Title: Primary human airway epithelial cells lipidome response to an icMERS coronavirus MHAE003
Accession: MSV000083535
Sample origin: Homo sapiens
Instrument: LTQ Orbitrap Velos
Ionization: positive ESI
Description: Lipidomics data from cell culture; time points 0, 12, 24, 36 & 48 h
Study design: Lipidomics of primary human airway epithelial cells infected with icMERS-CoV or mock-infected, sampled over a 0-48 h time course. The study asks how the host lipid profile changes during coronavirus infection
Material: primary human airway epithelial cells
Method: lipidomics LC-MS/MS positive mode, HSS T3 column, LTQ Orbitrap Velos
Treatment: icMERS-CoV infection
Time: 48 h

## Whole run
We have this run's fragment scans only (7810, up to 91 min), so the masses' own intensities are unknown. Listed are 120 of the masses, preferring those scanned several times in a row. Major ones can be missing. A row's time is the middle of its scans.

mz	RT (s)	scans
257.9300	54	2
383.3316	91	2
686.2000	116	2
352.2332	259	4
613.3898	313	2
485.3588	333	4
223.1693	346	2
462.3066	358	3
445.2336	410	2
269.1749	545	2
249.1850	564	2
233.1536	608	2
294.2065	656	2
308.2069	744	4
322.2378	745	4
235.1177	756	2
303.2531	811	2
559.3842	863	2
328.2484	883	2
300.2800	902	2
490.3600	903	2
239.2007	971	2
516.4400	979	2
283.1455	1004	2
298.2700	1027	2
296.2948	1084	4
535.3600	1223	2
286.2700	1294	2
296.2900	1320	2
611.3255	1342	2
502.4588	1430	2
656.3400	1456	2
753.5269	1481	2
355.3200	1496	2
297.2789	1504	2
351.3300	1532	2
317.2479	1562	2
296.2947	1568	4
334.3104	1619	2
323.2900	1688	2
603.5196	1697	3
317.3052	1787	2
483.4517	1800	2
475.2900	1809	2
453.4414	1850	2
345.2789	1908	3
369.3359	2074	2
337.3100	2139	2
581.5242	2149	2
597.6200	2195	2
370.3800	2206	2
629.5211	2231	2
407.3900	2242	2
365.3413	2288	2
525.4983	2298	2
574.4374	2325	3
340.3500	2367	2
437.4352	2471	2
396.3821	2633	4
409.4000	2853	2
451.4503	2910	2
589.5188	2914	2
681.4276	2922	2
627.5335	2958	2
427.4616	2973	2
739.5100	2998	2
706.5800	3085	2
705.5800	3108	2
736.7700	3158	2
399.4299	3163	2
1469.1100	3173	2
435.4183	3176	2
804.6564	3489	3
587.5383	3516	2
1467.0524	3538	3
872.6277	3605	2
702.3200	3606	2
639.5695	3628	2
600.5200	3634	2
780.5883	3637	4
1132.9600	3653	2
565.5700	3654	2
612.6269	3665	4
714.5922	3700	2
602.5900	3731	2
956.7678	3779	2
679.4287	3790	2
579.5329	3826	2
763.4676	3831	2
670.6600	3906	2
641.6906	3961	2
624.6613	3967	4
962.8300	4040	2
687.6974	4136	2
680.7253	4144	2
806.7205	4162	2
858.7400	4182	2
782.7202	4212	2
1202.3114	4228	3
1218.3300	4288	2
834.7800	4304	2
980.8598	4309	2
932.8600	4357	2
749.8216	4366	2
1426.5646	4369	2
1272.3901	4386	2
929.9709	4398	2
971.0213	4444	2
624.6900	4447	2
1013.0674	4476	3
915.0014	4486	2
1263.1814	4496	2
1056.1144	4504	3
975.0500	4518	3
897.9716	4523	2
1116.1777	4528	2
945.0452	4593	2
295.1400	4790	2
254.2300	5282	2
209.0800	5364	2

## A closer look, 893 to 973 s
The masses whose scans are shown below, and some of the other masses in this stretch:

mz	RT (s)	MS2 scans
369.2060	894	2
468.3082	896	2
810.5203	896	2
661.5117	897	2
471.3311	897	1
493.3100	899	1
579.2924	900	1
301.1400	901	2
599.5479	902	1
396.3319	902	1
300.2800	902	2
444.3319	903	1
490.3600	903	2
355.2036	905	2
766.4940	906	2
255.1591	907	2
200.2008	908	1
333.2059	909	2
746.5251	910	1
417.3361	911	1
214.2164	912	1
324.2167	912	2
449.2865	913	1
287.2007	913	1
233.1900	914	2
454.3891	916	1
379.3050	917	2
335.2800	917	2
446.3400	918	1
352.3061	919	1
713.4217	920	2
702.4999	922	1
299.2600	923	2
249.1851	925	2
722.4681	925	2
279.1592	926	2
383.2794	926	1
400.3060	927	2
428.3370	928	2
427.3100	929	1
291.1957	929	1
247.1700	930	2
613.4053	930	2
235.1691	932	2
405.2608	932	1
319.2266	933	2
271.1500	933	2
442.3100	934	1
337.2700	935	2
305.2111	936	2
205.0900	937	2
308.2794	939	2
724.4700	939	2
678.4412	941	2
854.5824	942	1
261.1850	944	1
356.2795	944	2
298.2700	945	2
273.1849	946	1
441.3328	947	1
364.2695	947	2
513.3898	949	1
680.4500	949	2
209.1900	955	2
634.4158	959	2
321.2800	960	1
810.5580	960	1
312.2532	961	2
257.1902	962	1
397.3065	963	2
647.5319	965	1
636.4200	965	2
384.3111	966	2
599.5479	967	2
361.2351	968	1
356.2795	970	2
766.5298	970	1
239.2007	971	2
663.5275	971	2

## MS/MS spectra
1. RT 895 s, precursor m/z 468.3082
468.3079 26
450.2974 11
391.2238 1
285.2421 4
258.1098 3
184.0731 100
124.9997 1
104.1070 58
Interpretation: Lipid: LPC 14:0 (C22H46NO7P, [M+H]+).
Assigned peaks: 468.3079 precursor; 450.2974 C22H45NO6P+ (loss of H2O); 184.0731 C5H15NO4P+; 104.1070 C5H14NO+

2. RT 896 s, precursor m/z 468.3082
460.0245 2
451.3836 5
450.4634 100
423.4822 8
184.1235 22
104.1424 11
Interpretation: Best ion formula, uncertain: C22H47NO7P+. Much of the strong signal is not assigned to this ion.

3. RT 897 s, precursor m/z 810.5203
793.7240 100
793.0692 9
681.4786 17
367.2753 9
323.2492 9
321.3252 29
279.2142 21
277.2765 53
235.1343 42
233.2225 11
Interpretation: Composition C40H76NO15+; not identified further. This scan alone may not settle the call. Much of the strong signal is not assigned to this ion.

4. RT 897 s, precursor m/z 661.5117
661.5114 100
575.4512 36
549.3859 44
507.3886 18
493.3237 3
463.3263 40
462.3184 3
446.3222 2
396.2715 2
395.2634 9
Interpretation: Reads as inorganic or metal-containing ion. This scan alone may not settle the call. (p = 0.75)

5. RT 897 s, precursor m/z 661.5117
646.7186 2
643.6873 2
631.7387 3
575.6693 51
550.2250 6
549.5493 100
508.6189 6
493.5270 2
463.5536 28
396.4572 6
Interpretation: Reads as inorganic or metal-containing ion. This scan alone may not settle the call. (p = 0.77)

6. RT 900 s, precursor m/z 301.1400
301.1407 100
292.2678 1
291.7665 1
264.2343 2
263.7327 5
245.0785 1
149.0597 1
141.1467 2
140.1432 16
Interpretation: Best ion formula, uncertain: C16H22NaO4+. This ion alone may not settle the call.

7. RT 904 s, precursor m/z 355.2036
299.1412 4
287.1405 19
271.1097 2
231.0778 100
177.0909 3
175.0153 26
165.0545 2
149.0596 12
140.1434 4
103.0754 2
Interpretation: Best ion formula, uncertain: C19H32O4P+. (p = 0.61).
Assigned peaks: 299.1412 C15H24O4P+ (loss of C4H8); 287.1405 C14H24O4P+ (loss of C5H8); 231.0778 C10H16O4P+; 175.0153 C6H8O4P+

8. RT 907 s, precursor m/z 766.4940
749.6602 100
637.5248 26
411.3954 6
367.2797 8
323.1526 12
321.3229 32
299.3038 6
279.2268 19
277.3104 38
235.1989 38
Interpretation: Composition C38H72NO14+; not identified further. This scan alone may not settle the call. Much of the strong signal is not assigned to this ion.

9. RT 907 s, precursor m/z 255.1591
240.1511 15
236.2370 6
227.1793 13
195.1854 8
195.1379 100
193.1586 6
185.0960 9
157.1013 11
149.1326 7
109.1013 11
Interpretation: Best ion formula, uncertain: C14H23O4+. This spectrum alone may not be enough to confirm it. (p = 0.64).
Assigned peaks: 195.1379 C12H19O2+ (loss of C2H4O2); 193.1586 C13H21O+ (loss of CH2O3); 185.0960 C13H13O+; 157.1013 C12H13+; 149.1326 C11H17+; 109.1013 C8H13+

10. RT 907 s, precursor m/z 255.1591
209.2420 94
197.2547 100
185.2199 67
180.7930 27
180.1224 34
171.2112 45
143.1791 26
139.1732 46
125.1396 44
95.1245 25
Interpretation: No formula scored well. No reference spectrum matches.

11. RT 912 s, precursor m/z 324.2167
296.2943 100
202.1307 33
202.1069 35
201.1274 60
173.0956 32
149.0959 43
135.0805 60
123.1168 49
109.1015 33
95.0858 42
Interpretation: Best ion formula, uncertain: C18H30NO4+. (p = 0.51).
Assigned peaks: 202.1069 C9H16NO4+; 173.0956 C12H13O+; 149.0959 C10H13O+; 135.0805 C9H11O+; 123.1168 C9H15+; 109.1015 C8H13+; 95.0858 C7H11+

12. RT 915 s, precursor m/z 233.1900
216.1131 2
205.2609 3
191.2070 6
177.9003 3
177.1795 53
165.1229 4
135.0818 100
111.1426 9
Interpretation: Composition C16H25O+; not identified further. This scan alone may not settle the call.

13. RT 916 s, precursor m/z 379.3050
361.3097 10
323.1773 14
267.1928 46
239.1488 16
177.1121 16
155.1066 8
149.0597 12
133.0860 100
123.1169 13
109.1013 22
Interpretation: Likely formula C20H42O6 ([M+H]+, ion C20H43O6+). (p = 0.98). Likely class: Organooxygen compounds.
Assigned peaks: 239.1488 C10H23O6+; 177.1121 C8H17O4+; 155.1066 C9H15O2+; 133.0860 C6H13O3+; 123.1169 C9H15+; 109.1013 C8H13+
Chance of each structure for C20H42O6 [M+H]+: 2-[2-[2-[2-(2-decoxyethoxy)ethoxy]ethoxy]ethoxy]ethanol, CCCCCCCCCCOCCOCCOCCOCCOCCO (0.38); CCCCCCC(C)CCOCCOCCOCCOCCOCCO (0.03); other (0.59)

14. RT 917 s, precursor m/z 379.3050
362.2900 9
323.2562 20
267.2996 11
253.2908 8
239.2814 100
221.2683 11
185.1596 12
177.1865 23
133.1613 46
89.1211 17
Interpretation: Composition C20H43O6+; not identified further. This scan alone may not settle the call.

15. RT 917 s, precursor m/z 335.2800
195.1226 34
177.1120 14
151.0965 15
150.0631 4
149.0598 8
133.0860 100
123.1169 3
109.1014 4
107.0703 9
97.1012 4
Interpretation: Likely formula C18H38O5 ([M+H]+, ion C18H39O5+). (p = 0.96). Likely class: Organooxygen compounds.
Assigned peaks: 195.1226 C8H19O5+; 151.0965 C6H15O4+; 107.0703 C4H11O3+
Chance of each structure for C18H38O5 [M+H]+: 2-[2-[2-(2-decoxyethoxy)ethoxy]ethoxy]ethanol, CCCCCCCCCCOCCOCCOCCOCCO (0.43); other (0.57)

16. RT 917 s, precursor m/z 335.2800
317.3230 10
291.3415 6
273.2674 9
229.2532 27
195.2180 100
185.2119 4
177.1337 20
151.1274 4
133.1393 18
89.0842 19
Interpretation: Composition C18H39O5+; not identified further. This scan alone may not settle the call.

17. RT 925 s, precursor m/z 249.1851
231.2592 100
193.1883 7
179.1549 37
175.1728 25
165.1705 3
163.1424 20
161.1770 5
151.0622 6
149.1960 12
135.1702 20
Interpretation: Composition C16H25O2+; not identified further. This scan alone may not settle the call. Much of the strong signal is not assigned to this ion.

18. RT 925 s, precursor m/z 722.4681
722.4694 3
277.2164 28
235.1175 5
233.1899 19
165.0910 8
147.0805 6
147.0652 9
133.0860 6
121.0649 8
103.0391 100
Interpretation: Tentatively CC(C)(C)CC(C)(C)c1ccc(OCCOCCOCCOCCOCCOCCOCCOCCOCCOCCOCC(=O)O)cc1 (C36H64O13, [M+NH4]+). (p = 0.54).
Assigned peaks: 722.4694 precursor; 277.2164 C18H29O2+; 235.1175 C10H19O6+; 233.1899 C16H25O+; 165.0910 C10H13O2+; 147.0805 C10H11O+; 147.0652 C6H11O4+; 133.0860 C6H13O3+; 121.0649 C8H9O+; 103.0391 C4H7O3+
Chance of each structure for C36H64O13 [M+NH4]+: CC(C)(C)CC(C)(C)c1ccc(OCCOCCOCCOCCOCCOCCOCCOCCOCCOCCOCC(=O)O)cc1 (0.54); CCCCCCCCc1ccc(OCCOCCOCCOCCOCCOCCOCCOCCOCCOCCOCC(=O)O)cc1 (0.14); other (0.32)

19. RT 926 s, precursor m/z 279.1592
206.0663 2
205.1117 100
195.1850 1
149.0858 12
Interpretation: Composition C16H23O4+; not identified further. This scan alone may not settle the call. Much of the strong signal is not assigned to this ion.

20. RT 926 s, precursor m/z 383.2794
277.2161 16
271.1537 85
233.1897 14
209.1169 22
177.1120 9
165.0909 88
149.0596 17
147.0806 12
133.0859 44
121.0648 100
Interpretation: Composition C22H39O5+; not identified further. (p = 1.00). Likely class: Benzene and substituted derivatives. Possibly formed in the source.
Assigned peaks: 277.2161 C18H29O2+; 271.1537 C14H23O5+; 233.1897 C16H25O+; 209.1169 C12H17O3+; 165.0909 C10H13O2+; 149.0596 C9H9O2+; 147.0806 C10H11O+; 121.0648 C8H9O+

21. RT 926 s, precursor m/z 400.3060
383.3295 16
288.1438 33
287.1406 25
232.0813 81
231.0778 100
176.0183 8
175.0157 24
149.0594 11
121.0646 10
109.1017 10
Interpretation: Best ion formula, uncertain: C22H42NO5+. This scan alone may not settle the call. Much of the strong signal is not assigned to this ion.

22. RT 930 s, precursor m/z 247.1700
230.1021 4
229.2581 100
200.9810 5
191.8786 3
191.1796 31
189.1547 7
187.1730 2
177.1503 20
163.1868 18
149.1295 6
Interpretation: Composition C16H23O2+; not identified further. This scan alone may not settle the call. Much of the strong signal is not assigned to this ion.

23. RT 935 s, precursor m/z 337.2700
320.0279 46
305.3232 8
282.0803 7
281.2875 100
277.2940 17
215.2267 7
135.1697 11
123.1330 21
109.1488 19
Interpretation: Composition C21H37O3+; not identified further. This scan alone may not settle the call. Much of the strong signal is not assigned to this ion.

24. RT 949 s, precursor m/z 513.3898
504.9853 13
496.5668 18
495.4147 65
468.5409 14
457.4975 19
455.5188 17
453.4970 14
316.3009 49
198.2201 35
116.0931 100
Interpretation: Best ion formula, uncertain: C28H53N2O6+. This scan alone may not settle the call. (p = 0.65).
Assigned peaks: 316.3009 C22H38N+; 198.2201 C13H28N+
Chance of each structure for C28H52N2O6 [M+H]+: CCCON1C(C)(C)CC(OC(=O)CCC(=O)OC2CC(C)(C)N(OCCC)C(C)(C)C2)CC1(C)C (0.07); CC(C)ON1C(C)(C)CC(OC(=O)CCC(=O)OC2CC(C)(C)N(OC(C)C)C(C)(C)C2)CC1(C)C (0.06); COCCN1C(C)(C)CC(OC(=O)CCC(=O)OC2CC(C)(C)N(CCOC)C(C)(C)C2)CC1(C)C (in silico) (0.04); other (0.83)

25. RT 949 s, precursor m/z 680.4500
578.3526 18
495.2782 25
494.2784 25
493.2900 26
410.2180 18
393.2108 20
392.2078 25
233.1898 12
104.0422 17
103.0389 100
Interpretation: Best ion formula, uncertain: C34H64NO12+. The selected precursor is its M+2 isotope peak. (p = 0.50)

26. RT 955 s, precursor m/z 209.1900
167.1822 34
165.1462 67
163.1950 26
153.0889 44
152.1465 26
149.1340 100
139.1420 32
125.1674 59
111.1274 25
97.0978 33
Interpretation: Composition C14H25O+; not identified further. This scan alone may not settle the call. Much of the strong signal is not assigned to this ion.

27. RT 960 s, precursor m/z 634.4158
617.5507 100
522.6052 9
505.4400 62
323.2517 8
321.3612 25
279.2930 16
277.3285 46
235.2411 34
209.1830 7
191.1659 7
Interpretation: Composition C32H60NO11+; not identified further. This scan alone may not settle the call. Much of the strong signal is not assigned to this ion.

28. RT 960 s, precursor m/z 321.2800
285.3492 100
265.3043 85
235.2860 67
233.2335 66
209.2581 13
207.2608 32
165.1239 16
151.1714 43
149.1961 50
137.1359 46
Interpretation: Best ion formula, uncertain: C21H37O2+. This scan alone may not settle the call. Much of the strong signal is not assigned to this ion.

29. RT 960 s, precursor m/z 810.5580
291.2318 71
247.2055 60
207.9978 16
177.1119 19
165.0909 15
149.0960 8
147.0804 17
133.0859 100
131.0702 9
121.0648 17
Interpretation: Tentatively CCCCCCCCCc1ccc(OCCOCCOCCOCCOCCOCCOCCOCCOCCOCCOCCOCCOCCO)cc1 or a related isomer (C41H76O14, [M+NH4]+). (p = 0.53). Likely class: Phenol ethers.
Assigned peaks: 291.2318 C19H31O2+; 247.2055 C17H27O+; 177.1119 C8H17O4+; 165.0909 C10H13O2+; 149.0960 C10H13O+; 147.0804 C10H11O+; 133.0859 C6H13O3+; 131.0702 C6H11O3+; 121.0648 C8H9O+
Chance of each structure for C41H76O14 [M+NH4]+: CCCCCCCCCc1ccc(OCCOCCOCCOCCOCCOCCOCCOCCOCCOCCOCCOCCOCCO)cc1 (0.38); CCC(C)CCC(CC)c1ccc(OCCOCCOCCOCCOCCOCCOCCOCCOCCOCCOCCOCCOCCO)cc1 (0.06); CCCCCCC(C)(C)c1ccc(OCCOCCOCCOCCOCCOCCOCCOCCOCCOCCOCCOCCOCCO)cc1 (0.05); CCCCCC(C)(CC)c1ccc(OCCOCCOCCOCCOCCOCCOCCOCCOCCOCCOCCOCCOCCO)cc1 (0.04); other (0.47)

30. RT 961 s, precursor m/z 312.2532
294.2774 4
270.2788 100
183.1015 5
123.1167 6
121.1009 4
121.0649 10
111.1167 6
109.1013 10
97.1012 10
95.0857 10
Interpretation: Best ion formula, uncertain: C18H34NO3+. This scan alone may not settle the call.

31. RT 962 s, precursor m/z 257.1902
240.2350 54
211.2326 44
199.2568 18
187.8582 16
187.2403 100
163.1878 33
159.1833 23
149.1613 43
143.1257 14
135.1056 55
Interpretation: Best ion formula, uncertain: C18H25O+. This scan alone may not settle the call. Much of the strong signal is not assigned to this ion.

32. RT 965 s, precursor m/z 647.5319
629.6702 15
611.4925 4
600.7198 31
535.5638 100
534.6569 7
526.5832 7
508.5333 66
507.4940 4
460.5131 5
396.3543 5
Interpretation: Reads as inorganic or metal-containing ion. (p = 0.80)

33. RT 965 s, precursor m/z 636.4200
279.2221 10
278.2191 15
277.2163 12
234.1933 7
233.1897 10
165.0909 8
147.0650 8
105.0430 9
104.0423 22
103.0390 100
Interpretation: Best ion formula, uncertain: C32H60NO11+. The selected precursor is its M+2 isotope peak. (p = 0.59)

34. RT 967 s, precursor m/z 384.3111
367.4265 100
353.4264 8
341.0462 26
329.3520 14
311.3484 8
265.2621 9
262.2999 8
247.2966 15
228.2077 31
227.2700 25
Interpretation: Best ion formula, uncertain: C22H42NO4+. This scan alone may not settle the call. Much of the strong signal is not assigned to this ion.

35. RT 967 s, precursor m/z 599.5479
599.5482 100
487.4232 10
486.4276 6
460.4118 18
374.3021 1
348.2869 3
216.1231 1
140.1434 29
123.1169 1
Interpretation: Likely formula C35H66N8 ([M+H]+, ion C35H67N8+). (p = 0.88). Likely class: Organonitrogen compounds.
Assigned peaks: 599.5482 precursor; 487.4232 C27H51N8+; 486.4276 C28H52N7+; 460.4118 C26H50N7+; 374.3021 C20H36N7+; 348.2869 C18H34N7+; 140.1434 C9H18N+
Chance of each structure for C35H66N8 [M+H]+: CC(C)(C)CC(C)(C)Nc1nc2nc(n1)N(C1CC(C)(C)NC(C)(C)C1)CCCCCCN2C1CC(C)(C)NC(C)(C)C1 (0.25); Cc1nc(NC2CCCCC2)nc(N(CCCCCCN(C)C2CC(C)(C)NC(C)(C)C2)C2CC(C)(C)NC(C)(C)C2)n1 (0.06); other (0.69)

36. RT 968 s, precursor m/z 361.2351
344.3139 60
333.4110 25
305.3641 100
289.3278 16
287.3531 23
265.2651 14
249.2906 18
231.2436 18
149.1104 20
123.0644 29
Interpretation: Composition C20H34NaO4+; not identified further. This ion alone may not settle the call.

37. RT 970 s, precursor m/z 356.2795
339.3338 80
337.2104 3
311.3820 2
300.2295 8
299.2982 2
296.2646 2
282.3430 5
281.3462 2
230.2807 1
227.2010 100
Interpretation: Best ion formula, uncertain: C20H38NO4+. (p = 0.70).
Assigned peaks: 227.2010 C14H27O2+

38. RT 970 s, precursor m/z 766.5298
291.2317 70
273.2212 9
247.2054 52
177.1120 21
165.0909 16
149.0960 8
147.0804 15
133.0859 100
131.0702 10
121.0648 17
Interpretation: Tentatively CCCCCCCCCc1ccc(OCCOCCOCCOCCOCCOCCOCCOCCOCCOCCOCCOCCO)cc1 or a related isomer (C39H72O13, [M+NH4]+). (p = 0.53). Likely class: Phenol ethers.
Assigned peaks: 291.2317 C19H31O2+; 273.2212 C19H29O+; 247.2054 C17H27O+; 177.1120 C8H17O4+; 165.0909 C10H13O2+; 149.0960 C10H13O+; 147.0804 C10H11O+; 133.0859 C6H13O3+; 131.0702 C6H11O3+; 121.0648 C8H9O+
Chance of each structure for C39H72O13 [M+NH4]+: CCCCCCCCCc1ccc(OCCOCCOCCOCCOCCOCCOCCOCCOCCOCCOCCOCCO)cc1 (0.36); CCC(C)CCC(CC)c1ccc(OCCOCCOCCOCCOCCOCCOCCOCCOCCOCCOCCOCCO)cc1 (0.04); CCCCCCC(C)(C)c1ccc(OCCOCCOCCOCCOCCOCCOCCOCCOCCOCCOCCOCCO)cc1 (0.03); other (0.57)

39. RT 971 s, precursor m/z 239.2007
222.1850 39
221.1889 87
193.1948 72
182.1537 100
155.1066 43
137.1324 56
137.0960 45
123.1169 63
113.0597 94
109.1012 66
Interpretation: Losses from the precursor: CH2O2 to 193.1948. Low-mass fragments fit 137.1324 C10H17+, 123.1169 C9H15+, 109.1012 C8H13+. No formula scored well. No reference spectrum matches.

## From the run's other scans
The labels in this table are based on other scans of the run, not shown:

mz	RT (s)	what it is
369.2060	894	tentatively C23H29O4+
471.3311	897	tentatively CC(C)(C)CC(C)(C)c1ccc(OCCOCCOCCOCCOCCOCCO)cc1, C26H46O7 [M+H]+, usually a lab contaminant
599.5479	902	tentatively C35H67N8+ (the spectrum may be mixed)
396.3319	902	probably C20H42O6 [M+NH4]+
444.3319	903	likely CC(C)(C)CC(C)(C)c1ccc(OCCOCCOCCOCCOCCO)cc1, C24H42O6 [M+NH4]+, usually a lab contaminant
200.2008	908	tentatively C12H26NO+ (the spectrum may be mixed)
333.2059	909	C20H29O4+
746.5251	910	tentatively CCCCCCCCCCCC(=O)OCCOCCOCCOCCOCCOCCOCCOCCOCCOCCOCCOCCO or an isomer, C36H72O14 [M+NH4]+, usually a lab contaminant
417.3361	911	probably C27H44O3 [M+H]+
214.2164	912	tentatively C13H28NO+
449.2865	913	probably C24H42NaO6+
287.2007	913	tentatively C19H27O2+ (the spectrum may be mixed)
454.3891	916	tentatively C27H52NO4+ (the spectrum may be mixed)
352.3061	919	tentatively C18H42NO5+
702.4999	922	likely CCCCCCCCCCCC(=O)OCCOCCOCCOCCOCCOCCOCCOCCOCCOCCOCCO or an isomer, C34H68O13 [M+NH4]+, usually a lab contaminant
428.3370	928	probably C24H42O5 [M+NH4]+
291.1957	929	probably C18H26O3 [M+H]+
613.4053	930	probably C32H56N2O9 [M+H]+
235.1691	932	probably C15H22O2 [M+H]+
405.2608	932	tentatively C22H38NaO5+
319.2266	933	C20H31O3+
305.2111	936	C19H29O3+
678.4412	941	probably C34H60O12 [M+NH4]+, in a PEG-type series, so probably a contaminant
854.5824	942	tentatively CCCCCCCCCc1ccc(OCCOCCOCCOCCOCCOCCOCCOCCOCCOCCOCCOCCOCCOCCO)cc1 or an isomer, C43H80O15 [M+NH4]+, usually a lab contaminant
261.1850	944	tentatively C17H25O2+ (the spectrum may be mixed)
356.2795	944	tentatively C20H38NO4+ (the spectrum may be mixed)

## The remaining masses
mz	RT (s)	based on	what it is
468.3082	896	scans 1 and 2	LPC 14:0, C22H46NO7P [M+H]+
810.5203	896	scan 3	probably C40H76NO15+ (the spectrum may be mixed)
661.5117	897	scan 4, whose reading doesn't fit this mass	not assigned
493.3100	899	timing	probably [M+Na]+ of the molecule that gives 471.3311 (C26H46O7), usually a lab contaminant
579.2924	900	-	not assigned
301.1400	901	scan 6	tentatively C16H22NaO4+
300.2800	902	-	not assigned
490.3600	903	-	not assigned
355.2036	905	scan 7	tentatively C19H32O4P+
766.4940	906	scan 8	probably C38H72NO14+ (the spectrum may be mixed)
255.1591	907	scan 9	tentatively C14H23O4+
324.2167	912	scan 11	tentatively C18H30NO4+
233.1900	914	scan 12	probably C16H25O+
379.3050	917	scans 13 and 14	probably C20H42O6 [M+H]+
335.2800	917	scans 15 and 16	probably C18H38O5 [M+H]+
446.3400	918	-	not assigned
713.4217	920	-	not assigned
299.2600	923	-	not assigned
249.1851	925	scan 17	probably C16H25O2+ (the spectrum may be mixed)
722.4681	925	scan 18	tentatively CC(C)(C)CC(C)(C)c1ccc(OCCOCCOCCOCCOCCOCCOCCOCCOCCOCCOCC(=O)O)cc1, C36H64O13 [M+NH4]+, usually a lab contaminant
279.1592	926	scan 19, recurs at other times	probably C16H23O4+ (the spectrum may be mixed) (perhaps background, or a peak's tail)
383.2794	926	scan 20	C22H39O5+
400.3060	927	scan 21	tentatively C22H42NO5+ (the spectrum may be mixed)
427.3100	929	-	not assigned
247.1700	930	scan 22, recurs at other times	probably C16H23O2+ (the spectrum may be mixed) (perhaps background, or a peak's tail)
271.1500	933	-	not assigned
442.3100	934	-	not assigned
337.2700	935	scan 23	probably C21H37O3+ (the spectrum may be mixed)
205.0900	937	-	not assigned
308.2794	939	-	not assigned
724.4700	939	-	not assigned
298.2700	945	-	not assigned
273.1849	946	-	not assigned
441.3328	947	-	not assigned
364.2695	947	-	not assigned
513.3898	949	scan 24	tentatively C28H53N2O6+
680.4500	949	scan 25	perhaps an isotope peak of C34H64NO12+
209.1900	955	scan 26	probably C14H25O+ (the spectrum may be mixed)
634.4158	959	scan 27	probably C32H60NO11+ (the spectrum may be mixed), in a PEG-type series, so probably a contaminant
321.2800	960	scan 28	tentatively C21H37O2+ (the spectrum may be mixed)
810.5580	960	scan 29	tentatively CCCCCCCCCc1ccc(OCCOCCOCCOCCOCCOCCOCCOCCOCCOCCOCCOCCOCCO)cc1 or an isomer, C41H76O14 [M+NH4]+, usually a lab contaminant
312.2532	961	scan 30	tentatively C18H34NO3+
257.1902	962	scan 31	tentatively C18H25O+ (the spectrum may be mixed)
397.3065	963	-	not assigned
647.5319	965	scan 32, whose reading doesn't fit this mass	not assigned
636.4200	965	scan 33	perhaps an isotope peak of C32H60NO11+
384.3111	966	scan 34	tentatively C22H42NO4+ (the spectrum may be mixed)
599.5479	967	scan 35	probably C35H66N8 [M+H]+
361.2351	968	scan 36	probably C20H34NaO4+
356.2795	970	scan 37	tentatively C20H38NO4+
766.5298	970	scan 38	tentatively CCCCCCCCCc1ccc(OCCOCCOCCOCCOCCOCCOCCOCCOCCOCCOCCOCCO)cc1 or an isomer, C39H72O13 [M+NH4]+, usually a lab contaminant
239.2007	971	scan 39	not assigned
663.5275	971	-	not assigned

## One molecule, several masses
- At 897 s, 2 masses probably come from one molecule, tentatively CC(C)(C)CC(C)(C)c1ccc(OCCOCCOCCOCCOCCOCCO)cc1 (C26H46O7), usually a lab contaminant: 471.3311 [M+H]+ and 493.3100 [M+Na]+.